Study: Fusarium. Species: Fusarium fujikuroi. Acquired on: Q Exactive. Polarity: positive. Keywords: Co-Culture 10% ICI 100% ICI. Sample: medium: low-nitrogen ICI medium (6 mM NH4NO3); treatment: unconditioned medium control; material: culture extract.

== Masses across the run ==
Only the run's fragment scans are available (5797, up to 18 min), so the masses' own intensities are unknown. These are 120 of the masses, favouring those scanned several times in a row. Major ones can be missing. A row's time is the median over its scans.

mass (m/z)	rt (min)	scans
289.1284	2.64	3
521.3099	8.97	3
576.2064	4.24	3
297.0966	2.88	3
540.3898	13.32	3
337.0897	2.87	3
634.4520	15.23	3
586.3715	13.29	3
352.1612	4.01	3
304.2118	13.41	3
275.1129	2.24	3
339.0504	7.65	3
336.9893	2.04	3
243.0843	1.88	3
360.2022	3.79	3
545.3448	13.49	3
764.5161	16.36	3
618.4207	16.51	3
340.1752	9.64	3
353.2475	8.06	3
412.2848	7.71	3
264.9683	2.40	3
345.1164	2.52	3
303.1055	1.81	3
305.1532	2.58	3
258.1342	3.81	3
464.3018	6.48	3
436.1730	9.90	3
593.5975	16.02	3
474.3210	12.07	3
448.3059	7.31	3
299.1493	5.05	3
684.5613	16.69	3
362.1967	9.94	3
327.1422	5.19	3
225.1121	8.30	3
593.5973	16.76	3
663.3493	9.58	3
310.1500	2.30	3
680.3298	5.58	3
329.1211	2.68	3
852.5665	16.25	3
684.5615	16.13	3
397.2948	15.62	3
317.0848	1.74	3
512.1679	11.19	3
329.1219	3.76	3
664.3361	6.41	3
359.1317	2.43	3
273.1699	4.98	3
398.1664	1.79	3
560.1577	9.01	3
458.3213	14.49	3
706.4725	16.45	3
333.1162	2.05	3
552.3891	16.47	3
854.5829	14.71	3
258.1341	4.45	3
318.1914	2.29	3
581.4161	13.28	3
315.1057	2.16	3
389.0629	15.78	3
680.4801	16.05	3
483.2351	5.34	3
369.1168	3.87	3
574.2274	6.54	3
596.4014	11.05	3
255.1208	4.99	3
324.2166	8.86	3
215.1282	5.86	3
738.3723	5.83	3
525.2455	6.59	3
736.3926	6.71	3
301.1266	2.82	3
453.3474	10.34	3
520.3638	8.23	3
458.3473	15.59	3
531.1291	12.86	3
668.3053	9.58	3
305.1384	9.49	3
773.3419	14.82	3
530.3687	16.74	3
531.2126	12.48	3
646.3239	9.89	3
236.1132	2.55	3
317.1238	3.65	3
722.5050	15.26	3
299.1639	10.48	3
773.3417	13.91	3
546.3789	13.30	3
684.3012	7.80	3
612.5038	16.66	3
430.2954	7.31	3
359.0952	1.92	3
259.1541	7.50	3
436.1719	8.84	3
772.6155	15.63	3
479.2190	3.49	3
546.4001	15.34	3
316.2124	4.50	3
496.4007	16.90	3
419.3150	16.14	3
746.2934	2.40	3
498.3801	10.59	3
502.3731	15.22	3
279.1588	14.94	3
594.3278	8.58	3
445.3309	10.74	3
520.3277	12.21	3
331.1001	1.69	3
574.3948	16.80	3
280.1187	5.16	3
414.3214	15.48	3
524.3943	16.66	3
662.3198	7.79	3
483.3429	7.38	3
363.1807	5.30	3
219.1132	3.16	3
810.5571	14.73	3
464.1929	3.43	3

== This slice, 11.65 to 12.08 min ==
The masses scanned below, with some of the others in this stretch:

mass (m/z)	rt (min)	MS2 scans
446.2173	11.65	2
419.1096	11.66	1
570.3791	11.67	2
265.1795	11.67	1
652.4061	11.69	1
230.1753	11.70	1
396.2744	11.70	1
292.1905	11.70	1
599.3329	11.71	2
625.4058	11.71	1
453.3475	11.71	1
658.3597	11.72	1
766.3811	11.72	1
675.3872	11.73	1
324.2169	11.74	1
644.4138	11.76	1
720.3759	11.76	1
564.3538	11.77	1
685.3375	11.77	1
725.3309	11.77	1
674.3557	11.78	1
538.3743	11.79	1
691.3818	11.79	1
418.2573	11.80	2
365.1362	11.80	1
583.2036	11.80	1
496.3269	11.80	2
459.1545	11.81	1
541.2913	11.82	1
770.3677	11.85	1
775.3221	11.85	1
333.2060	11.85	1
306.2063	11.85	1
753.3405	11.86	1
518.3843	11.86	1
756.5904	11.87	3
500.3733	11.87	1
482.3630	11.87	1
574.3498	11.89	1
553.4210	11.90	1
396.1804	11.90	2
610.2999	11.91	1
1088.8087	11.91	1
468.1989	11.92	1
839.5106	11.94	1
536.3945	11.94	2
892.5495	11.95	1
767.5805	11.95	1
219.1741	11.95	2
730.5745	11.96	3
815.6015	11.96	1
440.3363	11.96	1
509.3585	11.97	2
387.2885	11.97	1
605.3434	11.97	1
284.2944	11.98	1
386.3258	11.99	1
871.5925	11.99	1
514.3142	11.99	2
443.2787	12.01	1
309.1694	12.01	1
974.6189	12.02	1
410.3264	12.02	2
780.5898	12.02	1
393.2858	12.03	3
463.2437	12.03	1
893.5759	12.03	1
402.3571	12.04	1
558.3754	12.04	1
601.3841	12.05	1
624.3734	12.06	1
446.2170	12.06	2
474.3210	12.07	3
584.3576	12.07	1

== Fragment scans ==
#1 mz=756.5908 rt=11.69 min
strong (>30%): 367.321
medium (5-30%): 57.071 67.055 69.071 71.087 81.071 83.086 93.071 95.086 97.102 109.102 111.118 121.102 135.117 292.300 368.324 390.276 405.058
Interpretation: C43H83NO7P+; most likely C43H82NO7P as [M+H]+. No structure assigned. Class: Glycerophospholipids.

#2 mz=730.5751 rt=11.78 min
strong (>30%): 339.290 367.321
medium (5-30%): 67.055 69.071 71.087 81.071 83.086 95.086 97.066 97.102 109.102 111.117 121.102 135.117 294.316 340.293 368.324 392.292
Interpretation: Composition C41H81NO7P+; not identified further. Class: Glycerophospholipids.

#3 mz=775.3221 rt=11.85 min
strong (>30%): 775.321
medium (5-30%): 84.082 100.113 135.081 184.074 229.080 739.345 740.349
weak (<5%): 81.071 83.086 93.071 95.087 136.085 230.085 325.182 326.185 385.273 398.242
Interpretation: Fragments with one fitting formula: 100.113 C6H14N+, 93.071 C7H9+, 84.082 C5H10N+, 83.086 C6H11+, 81.071 C6H9+. Possible markers: 84.082 (lysine or pipecolate immonium). No formula scored well. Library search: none.

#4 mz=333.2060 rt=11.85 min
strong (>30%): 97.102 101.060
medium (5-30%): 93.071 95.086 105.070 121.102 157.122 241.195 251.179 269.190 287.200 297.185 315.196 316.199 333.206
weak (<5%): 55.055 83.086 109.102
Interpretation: Composition C20H29O4+; not identified further.

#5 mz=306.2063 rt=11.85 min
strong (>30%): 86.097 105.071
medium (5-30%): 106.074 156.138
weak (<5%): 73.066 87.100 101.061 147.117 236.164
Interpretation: C18H28NO3+; most likely C18H27NO3 as [M+H]+. No structure assigned. Class: Carboxylic acids and derivatives.

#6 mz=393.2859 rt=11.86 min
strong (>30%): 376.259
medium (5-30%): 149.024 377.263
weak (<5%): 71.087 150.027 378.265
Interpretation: Assigned product ions: 376.259 C21H34N3O3+, 149.024 C8H5O3+. Best ion formula, uncertain: C21H37N4O3+.
Structure candidates for C21H33N3O3 [M+NH4]+, most likely first: CC(C)(C)C(=O)Nc1cc(NC(=O)C(C)(C)C)cc(NC(=O)C(C)(C)C)c1, p=0.25; none of these, p=0.75

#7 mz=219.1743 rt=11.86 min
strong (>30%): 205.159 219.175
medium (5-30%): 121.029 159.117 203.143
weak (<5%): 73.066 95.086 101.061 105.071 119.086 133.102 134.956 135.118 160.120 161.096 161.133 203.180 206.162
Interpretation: Composition C15H23O+; not identified further.
Structure candidates for C15H24O2 [M+H-H2O]+, most likely first: 2,6-di-tert-butyl-4-methoxyphenol, COc1cc(C(C)(C)C)c(O)c(C(C)(C)C)c1, p=0.12; 3,5-Di-tert-butyl-4-hydroxybenzyl alcohol, CC(C)(C)c1cc(CO)cc(C(C)(C)C)c1O, p=0.10; none of these, p=0.78

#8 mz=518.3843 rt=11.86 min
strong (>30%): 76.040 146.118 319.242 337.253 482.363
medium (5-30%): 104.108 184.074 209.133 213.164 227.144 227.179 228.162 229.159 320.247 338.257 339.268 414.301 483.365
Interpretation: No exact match. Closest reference: Val-CA, CC(C)C(NC(=O)CCC(C)C1CCC2C3C(O)CC4CC(O)CCC4(C)C3CC(O)C12C)C(=O)O ([M+H-H2O]+ 490.3527), shifted by +28.0313 (+C2H4). (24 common, 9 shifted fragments) That gives C31H52NO5+. The link is tentative.

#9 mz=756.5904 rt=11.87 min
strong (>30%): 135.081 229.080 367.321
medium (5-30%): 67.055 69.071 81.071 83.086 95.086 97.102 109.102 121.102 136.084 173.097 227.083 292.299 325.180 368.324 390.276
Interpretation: Peaks explained: 367.321 C23H43O3+, 135.081 C9H11O+, 95.086 C7H11+. C43H83NO7P+; most likely C43H82NO7P as [M+H]+. No structure assigned. Class: Glycerophospholipids.

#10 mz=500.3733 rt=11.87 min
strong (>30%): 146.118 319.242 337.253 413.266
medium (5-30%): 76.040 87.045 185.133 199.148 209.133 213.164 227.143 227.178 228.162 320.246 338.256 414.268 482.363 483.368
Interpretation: Neutral losses: H2O to 482.363. Peaks explained: 337.253 C24H33O+, 146.118 C7H16NO2+. Best ion formula, uncertain: C31H50NO4+. Class: Steroids and steroid derivatives.

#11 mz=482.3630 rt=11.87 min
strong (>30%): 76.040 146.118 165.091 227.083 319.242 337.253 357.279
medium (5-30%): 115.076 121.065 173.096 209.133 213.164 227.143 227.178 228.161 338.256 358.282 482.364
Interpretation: Best ion formula, uncertain: C31H48NO3+. Another ion of the same compound would help confirm this.

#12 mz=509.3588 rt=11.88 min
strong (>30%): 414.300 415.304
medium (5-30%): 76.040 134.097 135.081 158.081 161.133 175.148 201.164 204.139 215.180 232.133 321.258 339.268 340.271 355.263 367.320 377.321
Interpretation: C28H49N2O6+; most likely C28H45NO6 as [M+NH4]+. No structure assigned.
Structure candidates for C28H45NO6 [M+NH4]+, most likely first: CC(=O)OC1CCC2(C)C(C1)CC(O)C1C2CCC2(C)C(C(C)CCC(=O)NCC(=O)O)CCC12 (in silico), p=0.10; CC(=O)OC1CC2CC(O)CCC2(C)C2CCC3(C)C(C(C)CCC(=O)NCC(=O)O)CCC3C12 (in silico), p=0.03; none of these, p=0.87

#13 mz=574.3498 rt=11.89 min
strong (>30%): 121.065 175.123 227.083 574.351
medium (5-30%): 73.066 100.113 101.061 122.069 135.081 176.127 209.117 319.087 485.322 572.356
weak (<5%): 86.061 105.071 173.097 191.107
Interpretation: C31H53KNO6+; most likely C31H53NO6 as [M+K]+. No structure assigned. Class: Steroids and steroid derivatives. Another ion of the same compound would help confirm this.

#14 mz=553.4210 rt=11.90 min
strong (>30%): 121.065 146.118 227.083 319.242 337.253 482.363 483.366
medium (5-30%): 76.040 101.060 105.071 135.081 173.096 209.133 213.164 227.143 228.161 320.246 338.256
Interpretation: Comes out with scan 13, and together they fit one molecule, C31H53NO6, as [M+K]+ there and [M+NH4]+ here. That would make the ion C31H57N2O6+.

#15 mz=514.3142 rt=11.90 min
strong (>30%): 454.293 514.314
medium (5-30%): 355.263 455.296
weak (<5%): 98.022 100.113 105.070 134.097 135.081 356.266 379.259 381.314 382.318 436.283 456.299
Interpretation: Comes out with scan 12, and together they fit one molecule, C28H45NO6, as [M+NH4]+ there and [M+Na]+ here. So this ion is probably C28H45NNaO6+.

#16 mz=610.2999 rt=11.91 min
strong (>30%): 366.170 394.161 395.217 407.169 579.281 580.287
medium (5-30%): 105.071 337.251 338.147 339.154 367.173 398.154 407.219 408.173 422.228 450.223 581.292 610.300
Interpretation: C33H41N5NaO5+; most likely C33H41N5O5 as [M+Na]+. No structure assigned. Another ion of the same compound would help confirm this.

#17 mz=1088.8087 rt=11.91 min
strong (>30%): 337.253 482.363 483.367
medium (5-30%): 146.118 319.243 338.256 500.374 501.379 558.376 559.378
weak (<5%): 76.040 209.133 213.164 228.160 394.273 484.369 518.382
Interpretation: C62H110N3O12+; most likely C31H53NO6 as [2M+NH4]+. No structure assigned. Class: Steroids and steroid derivatives. Another ion of the same compound would help confirm this.

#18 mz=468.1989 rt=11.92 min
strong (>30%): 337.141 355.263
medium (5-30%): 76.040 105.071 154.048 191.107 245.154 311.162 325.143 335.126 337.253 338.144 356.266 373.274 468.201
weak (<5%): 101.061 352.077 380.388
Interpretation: Best ion formula, uncertain: C24H31NNaO7+. A better scan would help confirm this. Some main peaks are unassigned, so the spectrum may be mixed.

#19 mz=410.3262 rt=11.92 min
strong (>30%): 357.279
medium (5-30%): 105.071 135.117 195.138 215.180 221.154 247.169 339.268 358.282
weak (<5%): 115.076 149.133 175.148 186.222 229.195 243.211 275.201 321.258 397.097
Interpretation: Peaks explained: 357.279 C24H37O2+, 339.268 C24H35O+, 215.180 C16H23+, 105.071 C8H9+. [M+NH4]+ of Deoxycholic acid (C24H40O4); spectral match. CC(CCC(=O)O)C1CCC2C3CCC4CC(O)CCC4(C)C3CC(O)C12C Alternative with the same formula: ChenoDeoxyCholic acid (CC(CCC(=O)O)C1CCC2C3C(O)CC4CC(O)CCC4(C)C3CCC12C). Class: Lipids and lipid-like molecules > Steroids and steroid derivatives.

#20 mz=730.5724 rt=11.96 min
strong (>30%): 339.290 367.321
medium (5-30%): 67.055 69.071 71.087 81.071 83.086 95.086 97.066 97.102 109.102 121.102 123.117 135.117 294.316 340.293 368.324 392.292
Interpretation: Composition C41H81NO7P+; not identified further. Class: Glycerophospholipids.

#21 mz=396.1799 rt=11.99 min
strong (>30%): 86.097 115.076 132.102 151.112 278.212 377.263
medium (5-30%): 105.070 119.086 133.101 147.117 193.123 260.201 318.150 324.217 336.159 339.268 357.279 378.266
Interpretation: Neutral losses: C2H4O2 to 336.159. Best ion formula, uncertain: C23H26NO5+. A better scan would help confirm this.

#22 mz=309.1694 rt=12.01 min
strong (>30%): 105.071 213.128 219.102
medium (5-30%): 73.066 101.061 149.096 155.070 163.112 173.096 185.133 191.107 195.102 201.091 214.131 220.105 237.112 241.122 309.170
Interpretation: Neutral losses: C6H10O4 to 163.112. Fragments: 219.102 C13H15O3+, 213.128 C15H17O+, 191.107 C12H15O2+, 185.133 C14H17+, 163.112 C11H15O+, 105.071 C8H9+. C17H25O5+; most likely C17H24O5 as [M+H]+. No structure assigned.

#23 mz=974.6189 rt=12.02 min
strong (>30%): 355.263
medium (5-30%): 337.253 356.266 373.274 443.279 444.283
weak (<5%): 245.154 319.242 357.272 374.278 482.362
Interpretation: Best ion formula, uncertain: C54H88NO14+. Another ion of the same compound would help confirm this.

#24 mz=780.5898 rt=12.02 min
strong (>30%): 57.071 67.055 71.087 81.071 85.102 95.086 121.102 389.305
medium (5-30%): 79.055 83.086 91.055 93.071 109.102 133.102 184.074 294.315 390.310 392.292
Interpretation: Composition C45H83NO7P+; not identified further. Class: Glycerophospholipids.

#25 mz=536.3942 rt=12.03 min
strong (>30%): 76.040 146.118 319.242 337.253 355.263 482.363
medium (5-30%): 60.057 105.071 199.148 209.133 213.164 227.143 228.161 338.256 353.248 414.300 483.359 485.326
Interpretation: Comes out with scan 13, and the two masses fit one molecule, C31H53NO6, as [M+K]+ there and [M+H]+ here. That would make the ion C31H54NO6+.

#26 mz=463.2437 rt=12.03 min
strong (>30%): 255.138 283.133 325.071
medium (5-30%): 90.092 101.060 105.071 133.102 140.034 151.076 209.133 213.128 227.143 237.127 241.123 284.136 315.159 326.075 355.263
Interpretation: Assigned ions: 283.133 C18H19O3+, 255.138 C17H19O2+, 241.123 C16H17O2+, 213.128 C15H17O+, 209.133 C16H17+, 151.076 C9H11O2+. Best ion formula, uncertain: C24H35N2O7+.

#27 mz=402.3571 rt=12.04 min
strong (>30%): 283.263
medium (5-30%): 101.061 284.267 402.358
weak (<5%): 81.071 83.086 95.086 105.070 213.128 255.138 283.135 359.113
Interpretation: Tentatively 2-hexadecanoyloxyethyl-bis(2-hydroxyethyl)-methylazanium, CCCCCCCCCCCCCCCC(=O)OCC[N+](C)(CCO)CCO or a related isomer (C23H48NO4, [M]+).

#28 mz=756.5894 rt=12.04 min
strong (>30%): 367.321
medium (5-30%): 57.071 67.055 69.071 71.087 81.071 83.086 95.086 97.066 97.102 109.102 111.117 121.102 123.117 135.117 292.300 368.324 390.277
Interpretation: Assigned product ions: 367.321 C23H43O3+, 95.086 C7H11+. C43H83NO7P+; most likely C43H82NO7P as [M+H]+. No structure assigned. Class: Glycerophospholipids.

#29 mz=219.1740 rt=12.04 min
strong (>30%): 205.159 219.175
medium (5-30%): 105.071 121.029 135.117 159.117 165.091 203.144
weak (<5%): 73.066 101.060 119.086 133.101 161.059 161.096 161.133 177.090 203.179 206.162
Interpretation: Composition C15H23O+; not identified further.
Structure candidates for C15H24O2 [M+H-H2O]+, most likely first: 2,6-di-tert-butyl-4-methoxyphenol, COc1cc(C(C)(C)C)c(O)c(C(C)(C)C)c1, p=0.12; 3,5-Di-tert-butyl-4-hydroxybenzyl alcohol, CC(C)(C)c1cc(CO)cc(C(C)(C)C)c1O, p=0.10; none of these, p=0.78

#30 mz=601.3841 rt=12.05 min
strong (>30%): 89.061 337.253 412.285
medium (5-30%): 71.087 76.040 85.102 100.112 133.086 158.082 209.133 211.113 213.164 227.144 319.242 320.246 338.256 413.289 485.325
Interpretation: Fragments with one fitting formula: 100.112 C6H14N+, 89.061 C4H9O2+, 85.102 C6H13+, 76.040 C2H6NO2+, 71.087 C5H11+. Possible markers: 89.061 (polyethylene glycol unit). Tentative formulas, best first: C34H53N2O7+, score 0.19. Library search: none.

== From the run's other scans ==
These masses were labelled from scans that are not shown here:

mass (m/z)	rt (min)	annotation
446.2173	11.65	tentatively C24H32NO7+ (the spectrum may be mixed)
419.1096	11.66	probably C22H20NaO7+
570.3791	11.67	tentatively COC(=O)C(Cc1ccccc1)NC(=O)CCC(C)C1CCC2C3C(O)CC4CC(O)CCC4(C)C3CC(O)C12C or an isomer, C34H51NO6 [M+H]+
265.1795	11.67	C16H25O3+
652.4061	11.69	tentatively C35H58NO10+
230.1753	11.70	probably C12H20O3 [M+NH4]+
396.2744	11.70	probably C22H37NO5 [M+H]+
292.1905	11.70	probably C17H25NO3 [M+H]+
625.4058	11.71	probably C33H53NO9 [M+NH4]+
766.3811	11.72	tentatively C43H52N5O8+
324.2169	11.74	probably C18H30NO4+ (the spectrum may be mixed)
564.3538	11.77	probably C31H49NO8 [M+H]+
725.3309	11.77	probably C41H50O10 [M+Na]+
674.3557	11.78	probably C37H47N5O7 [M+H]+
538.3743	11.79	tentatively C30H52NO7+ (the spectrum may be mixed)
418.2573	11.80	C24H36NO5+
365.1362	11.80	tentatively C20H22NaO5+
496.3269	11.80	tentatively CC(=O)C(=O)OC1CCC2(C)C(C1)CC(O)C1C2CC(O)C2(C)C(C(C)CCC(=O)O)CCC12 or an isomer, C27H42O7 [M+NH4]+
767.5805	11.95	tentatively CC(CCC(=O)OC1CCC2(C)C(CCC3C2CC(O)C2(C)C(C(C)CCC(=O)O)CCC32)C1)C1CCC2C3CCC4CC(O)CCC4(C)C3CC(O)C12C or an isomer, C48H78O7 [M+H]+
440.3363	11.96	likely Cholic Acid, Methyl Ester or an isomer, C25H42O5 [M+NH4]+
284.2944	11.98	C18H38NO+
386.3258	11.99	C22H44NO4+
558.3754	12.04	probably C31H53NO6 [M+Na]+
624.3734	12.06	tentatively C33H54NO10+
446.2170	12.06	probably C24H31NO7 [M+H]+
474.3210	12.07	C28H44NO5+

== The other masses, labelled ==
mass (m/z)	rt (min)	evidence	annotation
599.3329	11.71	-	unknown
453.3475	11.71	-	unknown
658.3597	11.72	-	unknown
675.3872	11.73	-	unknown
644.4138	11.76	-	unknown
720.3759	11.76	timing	probably [M+NH4]+ of the molecule that gives 725.3309 (C41H50O10)
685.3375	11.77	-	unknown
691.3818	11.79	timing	probably [M+NH4]+ of the molecule that gives 674.3557 (C37H47N5O7)
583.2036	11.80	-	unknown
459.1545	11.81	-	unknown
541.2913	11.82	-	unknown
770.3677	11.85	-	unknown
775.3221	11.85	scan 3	unknown
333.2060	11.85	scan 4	C20H29O4+
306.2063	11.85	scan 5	probably C18H27NO3 [M+H]+
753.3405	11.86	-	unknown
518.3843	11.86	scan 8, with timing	probably [M+H-H2O]+ of the molecule that gives 553.4210 (C31H53NO6)
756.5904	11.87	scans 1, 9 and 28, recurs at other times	probably C43H82NO7P [M+H]+ (perhaps background, or a peak's tail)
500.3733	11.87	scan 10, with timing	probably [M+H-2H2O]+ of the molecule that gives 553.4210 (C31H53NO6)
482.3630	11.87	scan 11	tentatively C31H48NO3+
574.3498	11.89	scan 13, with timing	probably [M+K]+ of the molecule that gives 553.4210 (C31H53NO6)
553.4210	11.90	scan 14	probably C31H53NO6 [M+NH4]+
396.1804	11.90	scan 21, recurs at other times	tentatively C23H26NO5+ (perhaps background, or a peak's tail)
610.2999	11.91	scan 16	probably C33H41N5O5 [M+Na]+
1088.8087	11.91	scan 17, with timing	probably [2M+NH4]+ of the molecule that gives 553.4210 (C31H53NO6)
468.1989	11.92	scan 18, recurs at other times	tentatively C24H31NNaO7+ (the spectrum may be mixed) (perhaps background, or a peak's tail)
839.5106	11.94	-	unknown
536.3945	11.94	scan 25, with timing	probably [M+H]+ of the molecule that gives 553.4210 (C31H53NO6)
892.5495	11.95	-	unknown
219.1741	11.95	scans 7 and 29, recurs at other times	C15H23O+ (perhaps background, or a peak's tail)
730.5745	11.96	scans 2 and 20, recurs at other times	C41H81NO7P+ (perhaps background, or a peak's tail)
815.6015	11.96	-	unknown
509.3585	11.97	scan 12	probably C28H45NO6 [M+NH4]+
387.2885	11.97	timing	probably [M+H-2H2O]+ of the molecule that gives 440.3363 (likely Cholic Acid, Methyl Ester or an isomer)
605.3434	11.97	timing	probably [M+NH4]+ of the molecule that gives 610.2999 (C33H41N5O5)
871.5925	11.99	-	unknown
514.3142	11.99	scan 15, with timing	probably [M+Na]+ of the molecule that gives 509.3585 (C28H45NO6)
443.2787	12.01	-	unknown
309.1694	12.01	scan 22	probably C17H24O5 [M+H]+
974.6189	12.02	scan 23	tentatively C54H88NO14+
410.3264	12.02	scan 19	putatively Deoxycholic acid or an isomer, C24H40O4 [M+NH4]+
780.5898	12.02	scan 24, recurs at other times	C45H83NO7P+ (perhaps background, or a peak's tail)
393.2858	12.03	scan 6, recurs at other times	tentatively C21H37N4O3+ (perhaps background, or a peak's tail)
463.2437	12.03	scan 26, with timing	probably [M+NH4]+ of the molecule that gives 446.2170 (C24H31NO7)
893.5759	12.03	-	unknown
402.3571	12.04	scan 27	tentatively 2-hexadecanoyloxyethyl-bis(2-hydroxyethyl)-methylazanium or an isomer, C23H48NO4 [M]+, usually a lab contaminant
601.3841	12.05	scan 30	unknown
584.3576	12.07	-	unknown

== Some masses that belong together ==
- At 11.77 min, 2 masses probably come from one molecule, C41H50O10: 725.3309 [M+Na]+ and 720.3759 [M+NH4]+.
- At 11.78 min, 2 masses probably come from one molecule, C37H47N5O7: 674.3557 [M+H]+ and 691.3818 [M+NH4]+.
- At 11.90 min, 6 masses probably come from one molecule, C31H53NO6: 553.4210 [M+NH4]+, 536.3945 [M+H]+, 574.3498 [M+K]+, 518.3843 [M+H-H2O]+, 500.3733 [M+H-2H2O]+ and 1088.8087 [2M+NH4]+.
- At 11.91 min, 2 masses probably come from one molecule, C33H41N5O5: 610.2999 [M+Na]+ and 605.3434 [M+NH4]+.
- At 11.96 min, 2 masses probably come from one molecule, likely Cholic Acid, Methyl Ester or an isomer (C25H42O5): 440.3363 [M+NH4]+ and 387.2885 [M+H-2H2O]+.
- At 11.97 min, 2 masses probably come from one molecule, C28H45NO6: 509.3585 [M+NH4]+ and 514.3142 [M+Na]+.
- At 12.06 min, 2 masses probably come from one molecule, C24H31NO7: 446.2170 [M+H]+ and 463.2437 [M+NH4]+.